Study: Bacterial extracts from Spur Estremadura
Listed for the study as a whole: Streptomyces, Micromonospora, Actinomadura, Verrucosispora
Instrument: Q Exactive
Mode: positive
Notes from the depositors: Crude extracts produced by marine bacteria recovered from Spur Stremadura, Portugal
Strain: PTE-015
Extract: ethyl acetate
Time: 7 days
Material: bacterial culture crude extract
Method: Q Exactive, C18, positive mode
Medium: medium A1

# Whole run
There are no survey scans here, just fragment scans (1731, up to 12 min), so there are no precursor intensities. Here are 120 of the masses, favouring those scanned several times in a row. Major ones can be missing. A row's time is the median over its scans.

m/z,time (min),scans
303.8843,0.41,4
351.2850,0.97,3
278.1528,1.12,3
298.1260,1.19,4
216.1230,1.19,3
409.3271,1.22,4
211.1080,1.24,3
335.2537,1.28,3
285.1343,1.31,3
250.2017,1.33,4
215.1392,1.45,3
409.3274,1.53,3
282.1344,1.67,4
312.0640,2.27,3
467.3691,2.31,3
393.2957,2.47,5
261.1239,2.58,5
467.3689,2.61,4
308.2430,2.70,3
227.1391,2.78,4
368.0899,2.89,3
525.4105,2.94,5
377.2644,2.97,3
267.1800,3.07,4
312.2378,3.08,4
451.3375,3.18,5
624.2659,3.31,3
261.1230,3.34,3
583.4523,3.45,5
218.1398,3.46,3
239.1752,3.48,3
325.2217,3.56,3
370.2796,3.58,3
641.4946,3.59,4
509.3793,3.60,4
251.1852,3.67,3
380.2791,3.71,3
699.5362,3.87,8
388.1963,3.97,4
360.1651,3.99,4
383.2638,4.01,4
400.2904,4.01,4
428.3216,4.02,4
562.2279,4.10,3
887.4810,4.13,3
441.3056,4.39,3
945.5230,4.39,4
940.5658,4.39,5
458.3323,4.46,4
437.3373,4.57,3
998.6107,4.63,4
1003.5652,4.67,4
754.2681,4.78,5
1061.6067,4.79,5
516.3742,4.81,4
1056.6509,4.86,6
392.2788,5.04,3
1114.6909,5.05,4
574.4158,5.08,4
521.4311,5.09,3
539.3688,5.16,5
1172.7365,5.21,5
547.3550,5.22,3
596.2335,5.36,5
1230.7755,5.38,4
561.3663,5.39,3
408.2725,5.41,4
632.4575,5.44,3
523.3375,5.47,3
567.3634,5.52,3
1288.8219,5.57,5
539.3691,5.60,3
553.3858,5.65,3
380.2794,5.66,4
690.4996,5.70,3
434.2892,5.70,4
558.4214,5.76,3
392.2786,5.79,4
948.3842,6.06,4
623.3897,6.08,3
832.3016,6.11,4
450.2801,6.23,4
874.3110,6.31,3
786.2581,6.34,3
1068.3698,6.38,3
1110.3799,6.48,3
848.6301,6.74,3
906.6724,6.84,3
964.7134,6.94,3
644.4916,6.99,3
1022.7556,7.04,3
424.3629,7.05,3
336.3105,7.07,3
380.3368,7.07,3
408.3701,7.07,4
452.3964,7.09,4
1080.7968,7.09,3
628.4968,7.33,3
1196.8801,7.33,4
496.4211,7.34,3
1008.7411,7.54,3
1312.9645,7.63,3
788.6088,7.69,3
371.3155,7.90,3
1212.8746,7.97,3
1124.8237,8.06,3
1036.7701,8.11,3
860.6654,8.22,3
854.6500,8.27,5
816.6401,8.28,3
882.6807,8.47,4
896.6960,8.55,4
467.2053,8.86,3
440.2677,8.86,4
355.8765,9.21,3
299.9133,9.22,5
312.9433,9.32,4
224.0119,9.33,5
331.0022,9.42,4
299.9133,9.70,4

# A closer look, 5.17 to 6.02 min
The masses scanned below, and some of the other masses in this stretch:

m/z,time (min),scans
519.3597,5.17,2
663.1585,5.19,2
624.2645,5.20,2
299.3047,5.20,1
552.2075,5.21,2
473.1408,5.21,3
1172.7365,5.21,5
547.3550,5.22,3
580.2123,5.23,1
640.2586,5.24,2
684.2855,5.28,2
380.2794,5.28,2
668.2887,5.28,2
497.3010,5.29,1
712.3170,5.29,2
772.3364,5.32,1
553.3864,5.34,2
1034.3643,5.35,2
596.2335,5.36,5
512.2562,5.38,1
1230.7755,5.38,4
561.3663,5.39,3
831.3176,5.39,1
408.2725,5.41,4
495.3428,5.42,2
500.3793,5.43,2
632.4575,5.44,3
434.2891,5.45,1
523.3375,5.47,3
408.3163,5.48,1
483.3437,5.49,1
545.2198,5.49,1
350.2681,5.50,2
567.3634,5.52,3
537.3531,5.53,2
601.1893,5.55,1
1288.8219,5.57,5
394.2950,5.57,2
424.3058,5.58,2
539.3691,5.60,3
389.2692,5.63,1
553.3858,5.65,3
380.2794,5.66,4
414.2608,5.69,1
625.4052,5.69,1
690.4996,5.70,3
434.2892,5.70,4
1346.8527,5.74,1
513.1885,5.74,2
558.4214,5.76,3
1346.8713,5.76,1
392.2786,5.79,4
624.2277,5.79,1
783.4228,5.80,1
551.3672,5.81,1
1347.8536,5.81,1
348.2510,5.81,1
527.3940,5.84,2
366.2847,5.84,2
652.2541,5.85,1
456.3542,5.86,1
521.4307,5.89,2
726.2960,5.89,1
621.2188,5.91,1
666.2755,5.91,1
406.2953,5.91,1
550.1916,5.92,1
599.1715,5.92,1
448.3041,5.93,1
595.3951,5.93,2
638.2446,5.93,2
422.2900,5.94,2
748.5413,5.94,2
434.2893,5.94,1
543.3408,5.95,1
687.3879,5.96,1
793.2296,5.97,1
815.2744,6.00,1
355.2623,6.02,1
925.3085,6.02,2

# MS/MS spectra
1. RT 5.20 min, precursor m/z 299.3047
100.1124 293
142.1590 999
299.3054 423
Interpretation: Tentatively N,N-dibutyl-2-(dibutylamino)acetamide, CCCCN(CCCC)CC(=O)N(CCCC)CCCC (C18H38N2O, [M+H]+). (p = 0.54). Likely class: Carboxylic acids and derivatives.
Peaks:
100.1124 = C6H14N+ loss of C12H25NO
142.1590 = C9H20N+ loss of C9H19NO
299.3054 = C18H39N2O+ (precursor)
Possible structures for C18H38N2O [M+H]+ (probability):
N,N-dibutyl-2-(dibutylamino)acetamide, CCCCN(CCCC)CC(=O)N(CCCC)CCCC: 0.54
other: 0.46

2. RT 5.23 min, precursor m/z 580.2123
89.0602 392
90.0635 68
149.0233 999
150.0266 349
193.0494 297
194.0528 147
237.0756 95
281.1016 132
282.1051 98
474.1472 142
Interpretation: Likely formula C28H34O13 ([M+H]+, ion C28H35O13+). The selected precursor is its M+1 isotope peak. (p = 0.76)

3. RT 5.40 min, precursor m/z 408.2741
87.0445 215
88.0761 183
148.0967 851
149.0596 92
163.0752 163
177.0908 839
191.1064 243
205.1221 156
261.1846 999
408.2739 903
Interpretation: Ion formula probably C23H38NO5+. (p = 0.82).
Peaks:
87.0445 = C4H7O2+
88.0761 = C4H10NO+
148.0967 = C6H14NO3+
149.0596 = C9H9O2+
163.0752 = C10H11O2+
177.0908 = C11H13O2+
191.1064 = C12H15O2+
205.1221 = C13H17O2+
261.1846 = C17H25O2+ loss of C6H13NO3
408.2739 = C23H38NO5+ (precursor)

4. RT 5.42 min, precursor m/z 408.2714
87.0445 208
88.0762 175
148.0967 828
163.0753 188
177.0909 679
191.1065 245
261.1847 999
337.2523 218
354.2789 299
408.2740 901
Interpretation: Ion formula probably C23H38NO5+. This scan alone may not settle the call. (p = 0.77).
Peaks:
87.0445 = C4H7O2+
88.0762 = C4H10NO+
148.0967 = C6H14NO3+
163.0753 = C10H11O2+
177.0909 = C11H13O2+
191.1065 = C12H15O2+
261.1847 = C17H25O2+ loss of C6H13NO3
408.2740 = C23H38NO5+ (precursor)

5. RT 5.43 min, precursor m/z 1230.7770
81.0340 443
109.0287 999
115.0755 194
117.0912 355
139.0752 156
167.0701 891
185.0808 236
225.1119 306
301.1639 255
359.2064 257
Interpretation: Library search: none. Formula: undetermined. By mass alone: 81.0340 C5H5O+.

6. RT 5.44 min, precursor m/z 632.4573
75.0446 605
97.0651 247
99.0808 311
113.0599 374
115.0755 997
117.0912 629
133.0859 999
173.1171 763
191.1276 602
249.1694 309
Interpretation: [M+NH4]+ of C30H62O12; a weak lead is CC(O)COC(C)COC(C)COC(COCC(C)OCC(C)OC(C)CO)COCC(C)OCC(C)OC(C)CO or something close to it. (p = 0.51).
Peaks:
75.0446 = C3H7O2+
97.0651 = C6H9O+
99.0808 = C6H11O+
113.0599 = C6H9O2+
115.0755 = C6H11O2+
117.0912 = C6H13O2+
133.0859 = C6H13O3+
173.1171 = C9H17O3+
191.1276 = C9H19O4+
249.1694 = C12H25O5+

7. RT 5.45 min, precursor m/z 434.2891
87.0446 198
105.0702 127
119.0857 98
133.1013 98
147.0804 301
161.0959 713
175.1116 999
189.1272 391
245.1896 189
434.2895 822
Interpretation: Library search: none. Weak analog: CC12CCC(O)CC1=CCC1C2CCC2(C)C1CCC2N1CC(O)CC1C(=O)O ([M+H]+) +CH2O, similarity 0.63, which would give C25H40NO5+. Ranked ion formulas (unconfirmed): C25H40NO5+ 0.67. Under C25H40NO5+: assigned ions: 245.1896 C17H25O+, 189.1272 C13H17O+, 175.1116 C12H15O+, 161.0959 C11H13O+, 147.0804 C10H11O+, 133.1013 C10H13+, 119.0857 C9H11+, 105.0702 C8H9+, 87.0446 C4H7O2+.

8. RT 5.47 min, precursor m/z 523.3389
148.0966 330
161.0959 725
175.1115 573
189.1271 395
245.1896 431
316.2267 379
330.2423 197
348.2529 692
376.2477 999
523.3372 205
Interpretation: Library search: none. Ranked ion formulas (unconfirmed): C28H47N2O7+ 0.15. By mass alone: 148.0966 C6H14NO3+.

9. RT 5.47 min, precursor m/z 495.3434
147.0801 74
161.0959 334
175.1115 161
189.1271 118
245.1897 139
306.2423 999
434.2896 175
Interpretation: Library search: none. Ranked ion formulas (unconfirmed): C27H47N2O6+ 0.35.

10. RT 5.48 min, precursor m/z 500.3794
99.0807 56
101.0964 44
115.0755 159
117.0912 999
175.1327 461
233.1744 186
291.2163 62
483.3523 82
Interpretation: [M+NH4]+ of C24H50O9, probably PPG (8), CC(O)COC(C)COC(C)COC(C)COC(C)COC(C)COC(C)COC(C)CO. (p = 0.77). Likely class: Organooxygen compounds.
Peaks:
99.0807 = C6H11O+
101.0964 = C6H13O+
115.0755 = C6H11O2+
117.0912 = C6H13O2+
175.1327 = C9H19O3+
233.1744 = C12H25O4+
483.3523 = C24H51O9+ loss of NH3
Possible structures for C24H50O9 [M+NH4]+ (probability):
PPG (8), CC(O)COC(C)COC(C)COC(C)COC(C)COC(C)COC(C)COC(C)CO: 0.77
OCCCOCCCOCCCOCCCOCCCOCCCOCCCOCCCO: 0.05
CC(O)COC(C)COC(C)COC(C)COCC(C)OCC(C)OCC(C)OCC(C)O: 0.04
other: 0.14

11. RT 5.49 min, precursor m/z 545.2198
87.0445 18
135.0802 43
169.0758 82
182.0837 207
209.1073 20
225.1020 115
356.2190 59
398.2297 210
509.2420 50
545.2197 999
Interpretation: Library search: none. Formula: undetermined. Neutral losses: HCl to 509.2420. By mass alone: 87.0445 C4H7O2+.

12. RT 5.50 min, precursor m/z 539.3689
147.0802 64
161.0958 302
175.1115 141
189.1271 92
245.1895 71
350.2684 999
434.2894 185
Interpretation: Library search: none. Ranked ion formulas (unconfirmed): C29H51N2O7+ 0.38.

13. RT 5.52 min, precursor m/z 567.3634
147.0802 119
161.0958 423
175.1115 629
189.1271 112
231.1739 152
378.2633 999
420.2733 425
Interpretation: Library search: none. Ranked ion formulas (unconfirmed): C30H51N2O8+ 0.17.

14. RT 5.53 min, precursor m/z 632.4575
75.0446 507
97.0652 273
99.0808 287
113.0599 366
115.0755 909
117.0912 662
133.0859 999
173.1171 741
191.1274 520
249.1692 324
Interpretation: [M+NH4]+ of C30H62O12; a weak lead is CC(O)COC(C)COC(C)COC(COCC(C)OCC(C)OC(C)CO)COCC(C)OCC(C)OC(C)CO or something close to it. (p = 0.51).
Peaks:
75.0446 = C3H7O2+
97.0652 = C6H9O+
99.0808 = C6H11O+
113.0599 = C6H9O2+
115.0755 = C6H11O2+
117.0912 = C6H13O2+
133.0859 = C6H13O3+
173.1171 = C9H17O3+
191.1274 = C9H19O4+
249.1692 = C12H25O5+

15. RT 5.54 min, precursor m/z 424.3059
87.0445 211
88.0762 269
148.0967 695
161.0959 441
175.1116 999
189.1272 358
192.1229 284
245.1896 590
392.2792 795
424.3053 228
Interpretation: Ion formula probably C24H42NO5+. This scan alone may not settle the call. (p = 0.66).
Peaks:
87.0445 = C4H7O2+
161.0959 = C11H13O+
175.1116 = C12H15O+
189.1272 = C13H17O+
192.1229 = C8H18NO4+
245.1896 = C17H25O+ loss of C7H17NO4
392.2792 = C23H38NO4+ loss of CH4O
424.3053 = C24H42NO5+ (precursor)

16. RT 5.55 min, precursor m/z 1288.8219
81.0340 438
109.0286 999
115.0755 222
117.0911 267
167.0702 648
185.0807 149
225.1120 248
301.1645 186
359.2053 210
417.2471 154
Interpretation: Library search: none. Formula: undetermined. By mass alone: 81.0340 C5H5O+.

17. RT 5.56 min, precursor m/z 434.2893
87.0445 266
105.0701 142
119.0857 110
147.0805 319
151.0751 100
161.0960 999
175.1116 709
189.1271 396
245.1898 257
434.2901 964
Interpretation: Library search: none. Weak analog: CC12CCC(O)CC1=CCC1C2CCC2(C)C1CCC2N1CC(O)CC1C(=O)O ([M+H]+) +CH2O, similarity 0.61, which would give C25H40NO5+. Ranked ion formulas (unconfirmed): C25H40NO5+ 0.62. Under C25H40NO5+: peaks explained: 245.1898 C17H25O+, 189.1271 C13H17O+, 175.1116 C12H15O+, 161.0960 C11H13O+, 151.0751 C9H11O2+, 147.0805 C10H11O+, 119.0857 C9H11+, 105.0701 C8H9+, 87.0445 C4H7O2+.

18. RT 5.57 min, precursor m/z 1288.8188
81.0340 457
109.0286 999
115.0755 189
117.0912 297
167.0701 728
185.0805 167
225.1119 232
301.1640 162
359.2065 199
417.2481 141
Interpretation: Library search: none. Formula: undetermined. By mass alone: 81.0340 C5H5O+.

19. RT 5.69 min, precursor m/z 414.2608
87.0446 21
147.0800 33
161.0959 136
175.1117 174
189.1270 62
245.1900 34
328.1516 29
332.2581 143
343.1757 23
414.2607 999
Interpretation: Ion formula probably C23H37NNaO4+. (p = 0.51).
Peaks:
87.0446 = C4H7O2+
147.0800 = C10H11O+
161.0959 = C11H13O+
175.1117 = C12H15O+
189.1270 = C13H17O+
245.1900 = C17H25O+ loss of C6H12NNaO3
328.1516 = C17H23NNaO4+ loss of C6H14
343.1757 = C18H26NNaO4+•
414.2607 = C23H37NNaO4+ (precursor)

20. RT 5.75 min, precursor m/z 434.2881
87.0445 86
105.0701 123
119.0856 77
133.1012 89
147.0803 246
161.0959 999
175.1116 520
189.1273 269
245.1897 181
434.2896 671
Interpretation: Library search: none. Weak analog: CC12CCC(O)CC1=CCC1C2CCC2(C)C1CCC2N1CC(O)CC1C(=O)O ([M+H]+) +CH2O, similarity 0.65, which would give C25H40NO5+. Ranked ion formulas (unconfirmed): C25H40NO5+ 0.36. By mass alone: 133.1012 C10H13+, 119.0856 C9H11+, 105.0701 C8H9+, 87.0445 C4H7O2+.

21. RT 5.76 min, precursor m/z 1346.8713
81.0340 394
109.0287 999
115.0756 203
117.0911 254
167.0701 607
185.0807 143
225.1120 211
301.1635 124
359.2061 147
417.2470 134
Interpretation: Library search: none. Formula: undetermined. By mass alone: 81.0340 C5H5O+.

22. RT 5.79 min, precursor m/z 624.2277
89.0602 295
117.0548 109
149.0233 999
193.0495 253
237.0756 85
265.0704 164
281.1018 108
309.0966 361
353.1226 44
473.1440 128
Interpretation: Likely formula C29H34O14 ([M+NH4]+, ion C29H38NO14+). (p = 0.77).
Peaks:
89.0602 = C4H9O2+
117.0548 = C5H9O3+
149.0233 = C8H5O3+
193.0495 = C10H9O4+
237.0756 = C12H13O5+
265.0704 = C13H13O6+
281.1018 = C14H17O6+
309.0966 = C15H17O7+
353.1226 = C17H21O8+
473.1440 = C24H25O10+ loss of C5H13NO4

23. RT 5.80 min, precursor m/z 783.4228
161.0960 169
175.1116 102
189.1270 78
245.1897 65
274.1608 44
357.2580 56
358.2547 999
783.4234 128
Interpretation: Ion formula probably C44H60N2NaO9+. Another ion of the same compound would help confirm this. (p = 0.67).
Peaks:
161.0960 = C11H13O+
175.1116 = C12H15O+
189.1270 = C13H17O+
245.1897 = C17H25O+
274.1608 = C20H20N+
357.2580 = C27H33+
783.4234 = C44H60N2NaO9+ (precursor)

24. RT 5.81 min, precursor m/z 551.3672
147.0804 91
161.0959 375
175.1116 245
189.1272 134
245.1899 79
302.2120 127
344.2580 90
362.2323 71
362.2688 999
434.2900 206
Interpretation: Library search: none. Ranked ion formulas (unconfirmed): C30H51N2O7+ 0.11.

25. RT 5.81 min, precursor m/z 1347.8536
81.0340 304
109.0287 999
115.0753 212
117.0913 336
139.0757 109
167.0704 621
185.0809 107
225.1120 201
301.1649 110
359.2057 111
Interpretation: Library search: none. Formula: undetermined. By mass alone: 81.0340 C5H5O+.

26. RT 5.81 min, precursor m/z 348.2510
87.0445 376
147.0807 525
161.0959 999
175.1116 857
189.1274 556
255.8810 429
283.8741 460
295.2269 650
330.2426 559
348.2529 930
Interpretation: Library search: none. Ranked ion formulas (unconfirmed): C19H35NNaO3+ 0.12. By mass alone: 87.0445 C4H7O2+.

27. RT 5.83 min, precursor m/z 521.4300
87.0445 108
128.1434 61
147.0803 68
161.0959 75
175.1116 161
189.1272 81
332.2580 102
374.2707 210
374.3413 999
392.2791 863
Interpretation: Ion formula probably C31H57N2O4+. (p = 0.53).
Peaks:
87.0445 = C4H7O2+
128.1434 = C8H18N+
147.0803 = C10H11O+
161.0959 = C11H13O+
175.1116 = C12H15O+
189.1272 = C13H17O+
332.2580 = C21H34NO2+ loss of C10H23NO2
374.3413 = C25H44NO+ loss of C6H13NO3
392.2791 = C23H38NO4+ loss of C8H19N

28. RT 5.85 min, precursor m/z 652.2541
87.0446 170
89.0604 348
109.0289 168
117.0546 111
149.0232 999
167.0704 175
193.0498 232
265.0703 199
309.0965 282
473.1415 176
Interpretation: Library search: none. Ranked ion formulas (unconfirmed): C38H38NO9+ 0.23. By mass alone: 117.0546 C5H9O3+, 109.0289 C6H5O2+, 89.0604 C4H9O2+, 87.0446 C4H7O2+. Commonly read as 89.0604 (polyethylene glycol unit), though other structures fit.

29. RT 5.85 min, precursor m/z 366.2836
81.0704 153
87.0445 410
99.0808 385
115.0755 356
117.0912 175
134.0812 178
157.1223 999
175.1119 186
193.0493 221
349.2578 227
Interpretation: Likely formula C18H36O6 ([M+NH4]+, ion C18H40NO6+). (p = 0.88).
Peaks:
81.0704 = C6H9+
87.0445 = C4H7O2+
99.0808 = C6H11O+
115.0755 = C6H11O2+
117.0912 = C6H13O2+
157.1223 = C9H17O2+
175.1119 = C12H15O+
349.2578 = C18H37O6+ loss of NH3
Possible structures for C18H36O6 [M+NH4]+ (probability):
C=CCOCC(C)OCC(C)OCC(C)OCC(C)OCC(C)O: 0.16
CC1COC(C)COC(C)COC(C)COC(C)COC(C)CO1: 0.11
1,5,9,13,17,21-hexaoxacyclotetracosane, C1COCCCOCCCOCCCOCCCOCCCOC1: 0.07
C=CCOC(C)COC(C)COC(C)COC(C)COC(C)CO: 0.04
other: 0.62

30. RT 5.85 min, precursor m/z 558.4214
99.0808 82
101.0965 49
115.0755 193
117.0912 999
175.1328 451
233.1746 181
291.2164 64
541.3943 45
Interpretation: Tentatively PPG (9), CC(O)COC(C)COC(C)COC(C)COC(C)COC(C)COC(C)COC(C)COC(C)CO (C27H56O10, [M+NH4]+). (p = 0.67).
Peaks:
99.0808 = C6H11O+
101.0965 = C6H13O+
115.0755 = C6H11O2+
117.0912 = C6H13O2+
175.1328 = C9H19O3+
233.1746 = C12H25O4+
291.2164 = C15H31O5+
541.3943 = C27H57O10+ loss of NH3
Possible structures for C27H56O10 [M+NH4]+ (probability):
PPG (9), CC(O)COC(C)COC(C)COC(C)COC(C)COC(C)COC(C)COC(C)COC(C)CO: 0.67
other: 0.33

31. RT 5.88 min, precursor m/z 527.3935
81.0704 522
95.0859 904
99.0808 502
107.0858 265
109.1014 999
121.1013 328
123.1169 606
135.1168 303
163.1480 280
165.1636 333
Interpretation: Ion formula probably C30H55O7+. (p = 0.63).
Peaks:
81.0704 = C6H9+
95.0859 = C7H11+
99.0808 = C6H11O+
107.0858 = C8H11+
109.1014 = C8H13+
121.1013 = C9H13+
123.1169 = C9H15+
135.1168 = C10H15+
163.1480 = C12H19+
165.1636 = C12H21+

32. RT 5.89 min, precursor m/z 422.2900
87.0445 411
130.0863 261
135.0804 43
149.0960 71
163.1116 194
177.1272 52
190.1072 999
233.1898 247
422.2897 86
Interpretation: Ion formula probably C24H40NO5+. (p = 0.89).
Peaks:
87.0445 = C4H7O2+
130.0863 = C6H12NO2+
135.0804 = C9H11O+
149.0960 = C10H13O+
163.1116 = C11H15O+
177.1272 = C12H17O+
190.1072 = C8H16NO4+
233.1898 = C16H25O+ loss of C8H15NO4
422.2897 = C24H40NO5+ (precursor)

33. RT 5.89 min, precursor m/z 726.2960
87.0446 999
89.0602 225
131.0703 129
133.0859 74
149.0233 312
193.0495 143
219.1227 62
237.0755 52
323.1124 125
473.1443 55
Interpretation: Ion formula probably C34H48NO16+. (p = 0.53).
Peaks:
87.0446 = C4H7O2+
89.0602 = C4H9O2+
131.0703 = C6H11O3+
133.0859 = C6H13O3+
149.0233 = C8H5O3+
193.0495 = C10H9O4+
219.1227 = C10H19O5+
237.0755 = C12H13O5+
323.1124 = C16H19O7+
473.1443 = C24H25O10+

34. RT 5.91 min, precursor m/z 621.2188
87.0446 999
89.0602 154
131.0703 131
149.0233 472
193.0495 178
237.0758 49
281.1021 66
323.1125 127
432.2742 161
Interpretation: Ion formula probably C30H37O14+. (p = 0.65).
Peaks:
87.0446 = C4H7O2+
89.0602 = C4H9O2+
131.0703 = C6H11O3+
149.0233 = C8H5O3+
193.0495 = C10H9O4+
237.0758 = C12H13O5+
281.1021 = C14H17O6+
323.1125 = C16H19O7+

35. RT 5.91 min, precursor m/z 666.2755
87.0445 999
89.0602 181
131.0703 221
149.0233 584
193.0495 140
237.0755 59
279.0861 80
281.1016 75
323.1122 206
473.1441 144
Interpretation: Likely formula C32H40O14 ([M+NH4]+, ion C32H44NO14+). (p = 0.82).
Peaks:
87.0445 = C4H7O2+
89.0602 = C4H9O2+
131.0703 = C6H11O3+
149.0233 = C8H5O3+
193.0495 = C10H9O4+
237.0755 = C12H13O5+
279.0861 = C14H15O6+
281.1016 = C14H17O6+
323.1122 = C16H19O7+
473.1441 = C24H25O10+ loss of C8H19NO4
Possible structures for C32H40O14 [M+NH4]+ (probability):
O=C1OCCOCCOCCOCCOC(=O)c2ccccc2C(=O)OCCOCCOCCOCCOC(=O)c2ccccc21: 0.38
other: 0.62

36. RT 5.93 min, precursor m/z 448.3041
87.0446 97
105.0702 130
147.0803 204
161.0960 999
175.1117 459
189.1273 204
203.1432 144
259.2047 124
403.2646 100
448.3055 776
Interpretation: Ion formula probably C26H42NO5+. (p = 0.65).
Peaks:
87.0446 = C4H7O2+
105.0702 = C8H9+
147.0803 = C10H11O+
161.0960 = C11H13O+
175.1117 = C12H15O+
189.1273 = C13H17O+
203.1432 = C14H19O+
259.2047 = C18H27O+ loss of C8H15NO4
448.3055 = C26H42NO5+ (precursor)

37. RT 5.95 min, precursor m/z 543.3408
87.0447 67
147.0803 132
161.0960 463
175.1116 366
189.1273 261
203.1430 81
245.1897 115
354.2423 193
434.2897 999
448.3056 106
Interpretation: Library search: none. Ranked ion formulas (unconfirmed): C31H47N2O6+ 0.08. By mass alone: 87.0447 C4H7O2+.

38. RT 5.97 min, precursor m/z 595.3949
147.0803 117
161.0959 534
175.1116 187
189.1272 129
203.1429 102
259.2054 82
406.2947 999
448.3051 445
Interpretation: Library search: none. Ranked ion formulas (unconfirmed): C32H55N2O8+ 0.15.

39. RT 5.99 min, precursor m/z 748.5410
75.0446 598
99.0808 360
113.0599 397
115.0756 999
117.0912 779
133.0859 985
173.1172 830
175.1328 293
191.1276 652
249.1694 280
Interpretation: Likely formula C36H74O14 ([M+NH4]+, ion C36H78NO14+). (p = 0.80).
Peaks:
75.0446 = C3H7O2+
99.0808 = C6H11O+
113.0599 = C6H9O2+
115.0756 = C6H11O2+
117.0912 = C6H13O2+
133.0859 = C6H13O3+
173.1172 = C9H17O3+
175.1328 = C9H19O3+
191.1276 = C9H19O4+
249.1694 = C12H25O5+

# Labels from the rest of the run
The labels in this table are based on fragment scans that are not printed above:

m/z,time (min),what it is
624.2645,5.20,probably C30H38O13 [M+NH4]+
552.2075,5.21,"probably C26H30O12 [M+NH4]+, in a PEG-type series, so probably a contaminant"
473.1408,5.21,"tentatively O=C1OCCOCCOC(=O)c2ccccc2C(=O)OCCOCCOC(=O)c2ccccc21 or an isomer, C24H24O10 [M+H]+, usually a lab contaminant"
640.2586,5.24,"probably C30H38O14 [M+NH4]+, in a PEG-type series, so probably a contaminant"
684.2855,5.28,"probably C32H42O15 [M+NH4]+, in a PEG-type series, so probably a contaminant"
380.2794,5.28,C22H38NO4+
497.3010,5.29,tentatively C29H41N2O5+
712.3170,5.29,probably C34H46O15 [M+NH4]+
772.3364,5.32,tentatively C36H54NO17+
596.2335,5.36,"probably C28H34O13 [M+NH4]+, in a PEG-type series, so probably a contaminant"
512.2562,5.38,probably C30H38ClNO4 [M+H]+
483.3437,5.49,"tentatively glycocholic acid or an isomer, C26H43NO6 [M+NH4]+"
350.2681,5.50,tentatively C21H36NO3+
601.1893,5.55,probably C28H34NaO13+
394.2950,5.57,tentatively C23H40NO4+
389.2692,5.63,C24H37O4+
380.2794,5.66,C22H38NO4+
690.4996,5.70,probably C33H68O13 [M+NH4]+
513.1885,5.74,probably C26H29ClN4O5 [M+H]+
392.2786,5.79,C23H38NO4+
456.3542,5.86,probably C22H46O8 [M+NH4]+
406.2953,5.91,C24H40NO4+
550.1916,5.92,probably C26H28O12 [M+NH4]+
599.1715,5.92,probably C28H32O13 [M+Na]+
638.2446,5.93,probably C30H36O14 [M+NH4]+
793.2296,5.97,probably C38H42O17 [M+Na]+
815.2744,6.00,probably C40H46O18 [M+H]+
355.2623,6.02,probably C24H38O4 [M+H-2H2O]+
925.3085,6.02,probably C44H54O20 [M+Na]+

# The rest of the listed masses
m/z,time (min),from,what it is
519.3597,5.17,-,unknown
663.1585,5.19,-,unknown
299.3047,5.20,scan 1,"tentatively N,N-dibutyl-2-(dibutylamino)acetamide, C18H38N2O [M+H]+"
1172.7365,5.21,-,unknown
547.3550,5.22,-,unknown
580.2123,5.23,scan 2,perhaps an isotope peak of C28H35O13+
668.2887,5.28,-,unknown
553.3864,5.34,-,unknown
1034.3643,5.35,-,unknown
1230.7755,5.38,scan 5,unknown
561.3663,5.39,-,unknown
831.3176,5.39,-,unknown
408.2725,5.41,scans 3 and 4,tentatively C23H38NO5+
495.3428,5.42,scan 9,unknown
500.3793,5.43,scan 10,"likely PPG (8), C24H50O9 [M+NH4]+, usually a lab contaminant"
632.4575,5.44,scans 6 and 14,"tentatively CC(O)COC(C)COC(C)COC(COCC(C)OCC(C)OC(C)CO)COCC(C)OCC(C)OC(C)CO or an isomer, C30H62O12 [M+NH4]+, usually a lab contaminant"
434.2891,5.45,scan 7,unknown
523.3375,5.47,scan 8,unknown
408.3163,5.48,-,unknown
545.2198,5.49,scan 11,unknown
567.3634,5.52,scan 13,unknown
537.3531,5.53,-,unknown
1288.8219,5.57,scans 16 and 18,unknown
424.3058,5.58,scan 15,tentatively C24H42NO5+
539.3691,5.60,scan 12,unknown
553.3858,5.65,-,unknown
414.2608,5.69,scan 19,tentatively C23H37NNaO4+
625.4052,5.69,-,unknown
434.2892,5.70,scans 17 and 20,unknown
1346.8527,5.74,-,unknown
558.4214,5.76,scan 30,"tentatively PPG (9), C27H56O10 [M+NH4]+, usually a lab contaminant"
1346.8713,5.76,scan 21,unknown
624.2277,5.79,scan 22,probably C29H34O14 [M+NH4]+
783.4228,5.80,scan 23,tentatively C44H60N2NaO9+
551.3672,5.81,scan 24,unknown
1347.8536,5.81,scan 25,unknown
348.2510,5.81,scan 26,unknown
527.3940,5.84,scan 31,tentatively C30H55O7+
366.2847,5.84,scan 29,probably C18H36O6 [M+NH4]+
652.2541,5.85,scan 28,unknown
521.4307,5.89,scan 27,tentatively C31H57N2O4+
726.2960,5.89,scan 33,tentatively C34H48NO16+
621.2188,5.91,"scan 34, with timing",probably [M+H]+ of the molecule that gives 638.2446 (C30H36O14)
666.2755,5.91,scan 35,probably C32H40O14 [M+NH4]+
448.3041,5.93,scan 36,tentatively C26H42NO5+
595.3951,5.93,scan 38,unknown
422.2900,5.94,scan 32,tentatively C24H40NO5+
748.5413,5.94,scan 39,probably C36H74O14 [M+NH4]+
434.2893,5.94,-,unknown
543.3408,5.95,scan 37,unknown
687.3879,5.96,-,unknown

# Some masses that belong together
- At 5.93 min, 2 masses probably come from one molecule, C30H36O14: 638.2446 [M+NH4]+ and 621.2188 [M+H]+.